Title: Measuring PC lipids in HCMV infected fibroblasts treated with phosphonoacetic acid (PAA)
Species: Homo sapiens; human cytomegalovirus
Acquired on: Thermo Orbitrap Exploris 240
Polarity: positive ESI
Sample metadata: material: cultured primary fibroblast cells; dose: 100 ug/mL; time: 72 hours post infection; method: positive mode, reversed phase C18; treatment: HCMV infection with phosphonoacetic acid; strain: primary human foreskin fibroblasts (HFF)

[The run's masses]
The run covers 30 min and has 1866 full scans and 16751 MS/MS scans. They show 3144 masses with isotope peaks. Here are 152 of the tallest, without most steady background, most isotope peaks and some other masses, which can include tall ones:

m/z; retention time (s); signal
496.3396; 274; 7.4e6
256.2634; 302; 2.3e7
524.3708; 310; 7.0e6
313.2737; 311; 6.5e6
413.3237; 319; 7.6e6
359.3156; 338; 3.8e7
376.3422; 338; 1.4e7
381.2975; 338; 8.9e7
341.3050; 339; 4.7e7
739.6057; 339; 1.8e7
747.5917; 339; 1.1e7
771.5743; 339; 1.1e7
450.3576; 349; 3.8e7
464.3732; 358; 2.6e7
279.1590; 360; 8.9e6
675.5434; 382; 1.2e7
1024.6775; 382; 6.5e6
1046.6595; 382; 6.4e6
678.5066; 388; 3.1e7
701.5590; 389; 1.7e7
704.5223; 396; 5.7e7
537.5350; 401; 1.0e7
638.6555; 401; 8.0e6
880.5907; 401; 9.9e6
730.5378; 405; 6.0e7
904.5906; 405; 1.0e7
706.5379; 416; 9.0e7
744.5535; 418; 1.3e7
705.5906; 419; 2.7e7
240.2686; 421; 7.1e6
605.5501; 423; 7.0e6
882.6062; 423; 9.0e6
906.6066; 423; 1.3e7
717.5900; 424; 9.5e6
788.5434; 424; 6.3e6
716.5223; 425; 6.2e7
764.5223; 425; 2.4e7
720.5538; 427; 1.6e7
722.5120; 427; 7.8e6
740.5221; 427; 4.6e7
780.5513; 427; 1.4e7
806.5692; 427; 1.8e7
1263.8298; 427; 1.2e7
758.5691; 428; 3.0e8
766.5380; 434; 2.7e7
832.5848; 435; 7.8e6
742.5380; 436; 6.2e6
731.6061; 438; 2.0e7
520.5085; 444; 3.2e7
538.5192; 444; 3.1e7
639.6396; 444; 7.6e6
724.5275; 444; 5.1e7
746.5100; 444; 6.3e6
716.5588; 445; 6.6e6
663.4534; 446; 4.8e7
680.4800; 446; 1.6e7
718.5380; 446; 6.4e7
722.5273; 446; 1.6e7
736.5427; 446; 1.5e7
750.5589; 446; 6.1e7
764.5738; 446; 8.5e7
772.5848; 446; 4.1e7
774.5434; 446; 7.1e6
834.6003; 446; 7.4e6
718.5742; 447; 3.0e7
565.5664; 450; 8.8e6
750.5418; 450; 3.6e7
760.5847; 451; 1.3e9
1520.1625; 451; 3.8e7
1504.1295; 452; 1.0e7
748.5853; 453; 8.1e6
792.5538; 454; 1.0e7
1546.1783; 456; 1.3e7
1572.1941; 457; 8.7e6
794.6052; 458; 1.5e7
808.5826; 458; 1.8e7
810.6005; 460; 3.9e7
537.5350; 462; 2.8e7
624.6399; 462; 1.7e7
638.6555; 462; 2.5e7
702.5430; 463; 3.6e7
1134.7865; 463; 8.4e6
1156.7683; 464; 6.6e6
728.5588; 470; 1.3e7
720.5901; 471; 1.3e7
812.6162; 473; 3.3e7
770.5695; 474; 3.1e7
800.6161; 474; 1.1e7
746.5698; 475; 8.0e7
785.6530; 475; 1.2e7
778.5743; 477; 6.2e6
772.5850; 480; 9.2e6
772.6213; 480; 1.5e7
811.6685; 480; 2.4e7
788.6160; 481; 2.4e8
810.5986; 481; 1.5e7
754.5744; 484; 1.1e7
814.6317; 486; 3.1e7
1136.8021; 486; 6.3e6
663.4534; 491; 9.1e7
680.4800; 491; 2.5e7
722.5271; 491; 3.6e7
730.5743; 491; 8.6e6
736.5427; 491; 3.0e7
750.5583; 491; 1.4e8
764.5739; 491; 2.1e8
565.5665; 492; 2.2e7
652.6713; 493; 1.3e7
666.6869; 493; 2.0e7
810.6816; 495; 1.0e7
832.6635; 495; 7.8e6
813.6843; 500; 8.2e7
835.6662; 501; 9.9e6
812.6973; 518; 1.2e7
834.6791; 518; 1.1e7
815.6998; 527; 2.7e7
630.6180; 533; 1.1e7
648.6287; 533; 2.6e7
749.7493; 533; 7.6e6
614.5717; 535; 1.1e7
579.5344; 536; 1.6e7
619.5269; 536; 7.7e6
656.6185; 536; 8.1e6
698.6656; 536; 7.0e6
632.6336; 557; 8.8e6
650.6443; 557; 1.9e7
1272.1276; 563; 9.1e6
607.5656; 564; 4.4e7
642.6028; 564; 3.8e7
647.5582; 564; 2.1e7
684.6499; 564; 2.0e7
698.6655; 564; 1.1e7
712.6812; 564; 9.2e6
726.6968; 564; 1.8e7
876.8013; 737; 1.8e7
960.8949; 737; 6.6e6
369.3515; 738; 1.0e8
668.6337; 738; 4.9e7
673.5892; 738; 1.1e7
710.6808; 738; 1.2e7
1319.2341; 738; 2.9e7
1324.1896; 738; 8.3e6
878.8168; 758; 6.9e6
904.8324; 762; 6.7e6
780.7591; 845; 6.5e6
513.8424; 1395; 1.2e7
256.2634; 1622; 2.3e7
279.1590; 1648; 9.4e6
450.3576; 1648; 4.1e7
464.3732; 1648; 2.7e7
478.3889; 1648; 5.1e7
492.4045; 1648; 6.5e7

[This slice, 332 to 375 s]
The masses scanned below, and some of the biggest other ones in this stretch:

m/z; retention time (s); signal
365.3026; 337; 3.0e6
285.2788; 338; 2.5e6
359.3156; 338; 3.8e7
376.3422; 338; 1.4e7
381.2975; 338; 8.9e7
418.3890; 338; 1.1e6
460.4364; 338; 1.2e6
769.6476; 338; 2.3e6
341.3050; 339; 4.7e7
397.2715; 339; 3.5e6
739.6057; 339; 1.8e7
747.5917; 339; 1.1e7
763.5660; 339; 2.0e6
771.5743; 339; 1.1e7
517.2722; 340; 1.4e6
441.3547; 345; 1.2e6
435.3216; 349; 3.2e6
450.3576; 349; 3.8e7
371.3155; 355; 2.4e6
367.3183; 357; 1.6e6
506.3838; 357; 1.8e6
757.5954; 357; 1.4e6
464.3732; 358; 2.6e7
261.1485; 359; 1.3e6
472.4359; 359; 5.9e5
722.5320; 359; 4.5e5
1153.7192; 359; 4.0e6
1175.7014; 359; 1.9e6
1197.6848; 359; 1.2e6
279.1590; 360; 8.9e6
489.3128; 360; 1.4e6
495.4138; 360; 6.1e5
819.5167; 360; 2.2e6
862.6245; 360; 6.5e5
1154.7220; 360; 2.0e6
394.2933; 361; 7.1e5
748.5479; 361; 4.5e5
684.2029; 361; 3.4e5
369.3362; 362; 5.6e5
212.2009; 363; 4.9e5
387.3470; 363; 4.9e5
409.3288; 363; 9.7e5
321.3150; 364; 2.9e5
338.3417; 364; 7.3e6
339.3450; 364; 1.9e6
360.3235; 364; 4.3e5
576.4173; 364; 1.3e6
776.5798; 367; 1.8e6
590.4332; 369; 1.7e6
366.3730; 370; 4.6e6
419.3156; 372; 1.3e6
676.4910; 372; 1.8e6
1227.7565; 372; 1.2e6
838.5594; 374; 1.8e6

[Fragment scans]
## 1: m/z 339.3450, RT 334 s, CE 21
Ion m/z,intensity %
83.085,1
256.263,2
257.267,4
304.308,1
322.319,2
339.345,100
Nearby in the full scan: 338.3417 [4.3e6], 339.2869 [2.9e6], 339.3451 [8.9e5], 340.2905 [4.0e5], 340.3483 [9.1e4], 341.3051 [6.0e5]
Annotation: The ion is C22H44NO+. What was isolated is the M+1 isotope of that ion. The spectrum may be mixed.

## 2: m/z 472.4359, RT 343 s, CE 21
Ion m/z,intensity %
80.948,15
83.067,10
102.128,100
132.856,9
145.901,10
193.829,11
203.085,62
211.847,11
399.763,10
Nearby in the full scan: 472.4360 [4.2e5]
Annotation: Formula candidates: C28H58NO4+, score 0.78.

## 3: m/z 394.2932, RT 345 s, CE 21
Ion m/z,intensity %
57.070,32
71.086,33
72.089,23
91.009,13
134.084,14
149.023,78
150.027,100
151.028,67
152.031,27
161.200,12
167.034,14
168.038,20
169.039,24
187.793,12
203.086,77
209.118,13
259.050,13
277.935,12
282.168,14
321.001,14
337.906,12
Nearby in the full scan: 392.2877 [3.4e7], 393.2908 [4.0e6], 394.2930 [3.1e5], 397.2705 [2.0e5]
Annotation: Unknown.

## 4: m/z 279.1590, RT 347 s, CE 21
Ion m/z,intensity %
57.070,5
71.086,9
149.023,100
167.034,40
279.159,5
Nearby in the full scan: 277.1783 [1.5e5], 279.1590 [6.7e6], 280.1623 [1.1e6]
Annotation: The ion is C16H23O4+. (p = 1.00). Class: Benzene and substituted derivatives.
Peak assignments:
279.159 = precursor
167.034 = C8H7O4+
149.023 = C8H5O3+
71.086 = C5H11+
57.070 = C4H9+

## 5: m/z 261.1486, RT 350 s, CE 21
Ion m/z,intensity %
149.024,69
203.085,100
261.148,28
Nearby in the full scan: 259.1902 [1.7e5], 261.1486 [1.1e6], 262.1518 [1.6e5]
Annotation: The ion is C16H21O3+. This ion alone may not settle the call.

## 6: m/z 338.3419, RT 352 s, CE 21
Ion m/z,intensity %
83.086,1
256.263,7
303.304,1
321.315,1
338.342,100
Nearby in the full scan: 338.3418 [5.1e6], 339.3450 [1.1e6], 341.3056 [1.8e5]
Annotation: C22H44NO+; most likely C22H43NO as [M+H]+. No structure assigned. (p = 0.75).
Peak assignments:
338.342 = precursor
321.315 = C22H41O+ (NH3 lost)
303.304 = C22H39+ (H2O + NH3 lost)
256.263 = C16H34NO+ (C6H10 lost)
83.086 = C6H11+
Possible structures for C22H43NO [M+H]+ (probability):
N-cyclohexylhexadecanamide, CCCCCCCCCCCCCCCC(=O)NC1CCCCC1: 0.11
none of these: 0.89

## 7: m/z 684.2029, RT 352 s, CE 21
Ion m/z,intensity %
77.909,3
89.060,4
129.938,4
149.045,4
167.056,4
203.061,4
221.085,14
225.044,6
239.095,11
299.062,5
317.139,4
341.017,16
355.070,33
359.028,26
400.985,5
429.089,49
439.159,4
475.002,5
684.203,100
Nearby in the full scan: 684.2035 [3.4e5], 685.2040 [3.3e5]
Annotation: Likely siloxane background ion. (p = 0.95)

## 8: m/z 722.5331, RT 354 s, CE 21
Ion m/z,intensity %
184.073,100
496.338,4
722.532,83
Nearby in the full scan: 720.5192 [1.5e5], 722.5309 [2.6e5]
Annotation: Likely the lipid PS O-32:0 (C38H76NO9P, [M+H]+). (p = 0.88).
Peak assignments:
722.532 = precursor
184.073 = C5H15NO4P+

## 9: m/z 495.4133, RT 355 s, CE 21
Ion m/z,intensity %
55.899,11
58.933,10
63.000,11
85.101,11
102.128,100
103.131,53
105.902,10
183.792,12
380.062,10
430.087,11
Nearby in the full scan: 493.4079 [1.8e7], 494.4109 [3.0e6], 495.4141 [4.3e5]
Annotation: Unassigned.

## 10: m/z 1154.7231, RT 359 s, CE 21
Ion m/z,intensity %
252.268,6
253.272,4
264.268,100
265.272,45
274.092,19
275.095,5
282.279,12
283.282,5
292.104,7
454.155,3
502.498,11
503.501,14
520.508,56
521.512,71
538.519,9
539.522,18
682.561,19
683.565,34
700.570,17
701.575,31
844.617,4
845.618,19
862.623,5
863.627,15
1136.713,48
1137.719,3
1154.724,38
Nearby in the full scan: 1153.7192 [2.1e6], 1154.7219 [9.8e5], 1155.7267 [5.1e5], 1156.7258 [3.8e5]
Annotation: The ion is C57H105N2O21+. What was isolated is the M+1 isotope of that ion.

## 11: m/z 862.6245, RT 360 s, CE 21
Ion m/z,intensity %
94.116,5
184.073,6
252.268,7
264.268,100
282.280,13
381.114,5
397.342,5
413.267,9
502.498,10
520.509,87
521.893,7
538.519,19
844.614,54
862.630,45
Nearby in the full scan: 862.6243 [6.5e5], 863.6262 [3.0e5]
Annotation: C46H88NO13+; most likely C46H87NO13 as [M+H]+. No structure assigned. (p = 0.96).
Peak assignments:
862.630 = precursor
844.614 = C46H86NO12+ (H2O lost)
538.519 = C34H68NO3+
520.509 = C34H66NO2+
502.498 = C34H64NO+
282.280 = C18H36NO+
264.268 = C18H34N+
252.268 = C17H34N+

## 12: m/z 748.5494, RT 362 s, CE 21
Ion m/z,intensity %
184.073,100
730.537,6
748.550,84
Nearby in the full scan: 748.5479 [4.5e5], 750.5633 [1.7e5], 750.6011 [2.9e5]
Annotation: C40H79NO9P+; most likely C40H78NO9P as [M+H]+. No structure assigned. (p = 0.77). Class: Glycerophospholipids.
Peak assignments:
748.550 = precursor
730.537 = C40H77NO8P+ (H2O lost)
184.073 = C5H15NO4P+

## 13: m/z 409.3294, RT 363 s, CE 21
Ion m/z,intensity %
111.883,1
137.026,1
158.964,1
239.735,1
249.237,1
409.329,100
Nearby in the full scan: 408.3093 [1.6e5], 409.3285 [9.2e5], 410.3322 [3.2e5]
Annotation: The ion is C23H46NaO4+. This ion alone may not settle the call.

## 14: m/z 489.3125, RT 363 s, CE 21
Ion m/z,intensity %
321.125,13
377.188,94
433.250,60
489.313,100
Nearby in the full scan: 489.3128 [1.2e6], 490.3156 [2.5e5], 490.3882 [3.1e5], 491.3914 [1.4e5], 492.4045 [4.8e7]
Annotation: C29H46O4P+; most likely C29H45O4P as [M+H]+. No structure assigned. (p = 0.92).
Peak assignments:
489.313 = precursor
433.250 = C25H38O4P+ (C4H8 lost)
377.188 = C21H30O4P+
321.125 = C17H22O4P+
Possible structures for C29H45O4P [M+H]+ (probability):
bis(2,4-ditert-butylphenyl) methyl phosphate, COP(=O)(Oc1ccc(C(C)(C)C)cc1C(C)(C)C)Oc1ccc(C(C)(C)C)cc1C(C)(C)C: 0.21
none of these: 0.79

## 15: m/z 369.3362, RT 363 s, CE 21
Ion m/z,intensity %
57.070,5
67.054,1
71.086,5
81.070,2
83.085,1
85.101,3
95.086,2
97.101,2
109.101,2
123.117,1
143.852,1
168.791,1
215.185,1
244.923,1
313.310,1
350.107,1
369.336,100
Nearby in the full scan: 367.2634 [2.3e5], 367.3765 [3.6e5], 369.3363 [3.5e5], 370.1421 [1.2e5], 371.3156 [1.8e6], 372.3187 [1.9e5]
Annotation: The ion is C23H45O3+. (p = 1.00).
Peak assignments:
369.336 = precursor
313.310 = C20H41O2+ (C3H4O lost)
123.117 = C9H15+
109.101 = C8H13+
97.101 = C7H13+
95.086 = C7H11+
85.101 = C6H13+
83.085 = C6H11+
81.070 = C6H9+
71.086 = C5H11+
67.054 = C5H7+
57.070 = C4H9+

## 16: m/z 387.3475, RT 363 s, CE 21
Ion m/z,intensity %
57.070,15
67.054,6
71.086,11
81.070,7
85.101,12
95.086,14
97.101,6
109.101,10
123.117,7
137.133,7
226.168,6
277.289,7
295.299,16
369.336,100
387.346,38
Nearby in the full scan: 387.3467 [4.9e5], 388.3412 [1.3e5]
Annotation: Tentatively the lipid MG 20:0 (C23H46O4, [M+H]+). (p = 0.66).
Peak assignments:
387.346 = precursor
369.336 = C23H45O3+ (H2O lost)
295.299 = C20H39O+ (C3H8O3 lost)
277.289 = C20H37+
137.133 = C10H17+
123.117 = C9H15+
109.101 = C8H13+
97.101 = C7H13+
95.086 = C7H11+
85.101 = C6H13+
81.070 = C6H9+
71.086 = C5H11+
67.054 = C5H7+
57.070 = C4H9+

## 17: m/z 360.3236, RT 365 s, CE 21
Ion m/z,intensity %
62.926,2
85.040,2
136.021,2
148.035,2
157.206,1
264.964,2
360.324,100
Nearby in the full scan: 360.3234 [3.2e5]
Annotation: This mass peaks at the same time as that of scan 6, and the two masses fit one molecule, C22H43NO, as [M+H]+ there and [M+Na]+ here. So this ion is probably C22H43NNaO+.

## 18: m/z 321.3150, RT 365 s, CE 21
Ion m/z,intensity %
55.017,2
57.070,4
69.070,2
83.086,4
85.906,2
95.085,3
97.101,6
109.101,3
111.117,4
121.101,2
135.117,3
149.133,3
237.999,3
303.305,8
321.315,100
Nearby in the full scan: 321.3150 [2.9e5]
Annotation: This mass peaks at the same time as that of scan 6, and the two masses fit one molecule, C22H43NO, as [M+H]+ there and [M+H-NH3]+ here. That would make the ion C22H41O+.
Peak assignments:
321.315 = precursor
303.305 = C22H39+ (H2O lost)
149.133 = C11H17+
135.117 = C10H15+
121.101 = C9H13+
111.117 = C8H15+
109.101 = C8H13+
97.101 = C7H13+
95.085 = C7H11+
83.086 = C6H11+
69.070 = C5H9+
57.070 = C4H9+
55.017 = C3H3O+

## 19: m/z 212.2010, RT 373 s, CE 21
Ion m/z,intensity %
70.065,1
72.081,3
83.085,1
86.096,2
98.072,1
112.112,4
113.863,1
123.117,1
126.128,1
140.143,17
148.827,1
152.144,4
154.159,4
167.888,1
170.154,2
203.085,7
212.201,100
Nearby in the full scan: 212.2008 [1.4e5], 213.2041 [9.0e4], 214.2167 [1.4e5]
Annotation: Losses from the precursor: C3H6 to 170.154.

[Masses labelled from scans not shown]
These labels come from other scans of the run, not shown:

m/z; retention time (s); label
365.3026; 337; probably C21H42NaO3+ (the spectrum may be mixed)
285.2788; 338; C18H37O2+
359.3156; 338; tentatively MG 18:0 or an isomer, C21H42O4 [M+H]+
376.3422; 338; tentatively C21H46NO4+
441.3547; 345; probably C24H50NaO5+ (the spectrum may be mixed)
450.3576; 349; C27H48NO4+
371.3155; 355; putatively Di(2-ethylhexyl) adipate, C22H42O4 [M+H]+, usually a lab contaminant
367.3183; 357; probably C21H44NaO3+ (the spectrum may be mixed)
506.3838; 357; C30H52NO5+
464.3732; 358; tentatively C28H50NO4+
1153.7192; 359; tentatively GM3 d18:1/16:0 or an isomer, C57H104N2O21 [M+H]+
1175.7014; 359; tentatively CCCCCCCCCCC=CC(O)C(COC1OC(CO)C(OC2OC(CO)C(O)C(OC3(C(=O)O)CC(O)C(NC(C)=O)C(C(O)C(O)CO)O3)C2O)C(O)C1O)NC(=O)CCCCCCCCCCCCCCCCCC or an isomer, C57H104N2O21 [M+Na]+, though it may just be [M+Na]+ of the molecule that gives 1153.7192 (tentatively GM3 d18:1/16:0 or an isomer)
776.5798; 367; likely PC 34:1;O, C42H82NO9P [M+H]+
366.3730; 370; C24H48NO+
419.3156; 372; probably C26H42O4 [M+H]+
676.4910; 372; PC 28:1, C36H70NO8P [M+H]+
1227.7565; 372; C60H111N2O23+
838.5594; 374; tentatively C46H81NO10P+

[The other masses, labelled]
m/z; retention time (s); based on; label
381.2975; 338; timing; probably [M+Na]+ of the molecule that gives 359.3156 (tentatively MG 18:0 or an isomer)
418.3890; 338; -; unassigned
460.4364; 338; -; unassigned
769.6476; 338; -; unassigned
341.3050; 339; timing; probably [M+H-H2O]+ of the molecule that gives 359.3156 (tentatively MG 18:0 or an isomer)
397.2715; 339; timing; probably [M+K]+ of the molecule that gives 359.3156 (tentatively MG 18:0 or an isomer)
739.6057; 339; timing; probably [2M+Na]+ of the molecule that gives 359.3156 (tentatively MG 18:0 or an isomer)
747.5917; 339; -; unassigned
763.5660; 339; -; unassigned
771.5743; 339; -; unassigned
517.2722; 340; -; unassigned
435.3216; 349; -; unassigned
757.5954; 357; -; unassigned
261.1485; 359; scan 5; probably C16H21O3+
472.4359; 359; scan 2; unassigned
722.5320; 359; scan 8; likely PS O-32:0, C38H76NO9P [M+H]+
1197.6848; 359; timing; probably [M+2Na-H]+ of the molecule that gives 1153.7192 (tentatively GM3 d18:1/16:0 or an isomer)
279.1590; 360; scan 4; C16H23O4+
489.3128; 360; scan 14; probably C29H45O4P [M+H]+
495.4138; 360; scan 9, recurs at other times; unassigned (perhaps background, or a peak's tail)
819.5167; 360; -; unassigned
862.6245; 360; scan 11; probably C46H87NO13 [M+H]+
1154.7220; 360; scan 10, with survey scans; probably an isotope peak of 1153.7192
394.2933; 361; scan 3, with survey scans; probably an isotope peak of 391.2842
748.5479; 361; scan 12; probably C40H78NO9P [M+H]+
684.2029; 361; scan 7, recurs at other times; probably a siloxane background ion (perhaps background, or a peak's tail)
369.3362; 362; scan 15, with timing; probably [M+H-H2O]+ of the molecule that gives 387.3470 (tentatively MG 20:0)
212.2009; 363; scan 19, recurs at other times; unassigned (perhaps background, or a peak's tail)
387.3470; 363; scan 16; tentatively MG 20:0, C23H46O4 [M+H]+
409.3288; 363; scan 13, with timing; probably [M+Na]+ of the molecule that gives 387.3470 (tentatively MG 20:0)
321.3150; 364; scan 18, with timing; probably [M+H-NH3]+ of the molecule that gives 338.3417 (C22H43NO)
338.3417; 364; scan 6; probably C22H43NO [M+H]+
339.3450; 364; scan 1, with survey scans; probably an isotope peak of 338.3417
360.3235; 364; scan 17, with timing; probably [M+Na]+ of the molecule that gives 338.3417 (C22H43NO)
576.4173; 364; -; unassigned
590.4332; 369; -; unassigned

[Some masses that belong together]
- At 338 s, 5 masses probably come from one molecule, tentatively MG 18:0 or an isomer (C21H42O4): 359.3156 [M+H]+, 381.2975 [M+Na]+, 397.2715 [M+K]+, 341.3050 [M+H-H2O]+ and 739.6057 [2M+Na]+.
- At 359 s, 2 masses probably come from one molecule, tentatively GM3 d18:1/16:0 or an isomer (C57H104N2O21): 1153.7192 [M+H]+ and 1197.6848 [M+2Na-H]+.
- At 363 s, 3 masses probably come from one molecule, tentatively MG 20:0 (C23H46O4): 387.3470 [M+H]+, 409.3288 [M+Na]+ and 369.3362 [M+H-H2O]+.
- At 364 s, 3 masses probably come from one molecule, C22H43NO: 338.3417 [M+H]+, 360.3235 [M+Na]+ and 321.3150 [M+H-NH3]+.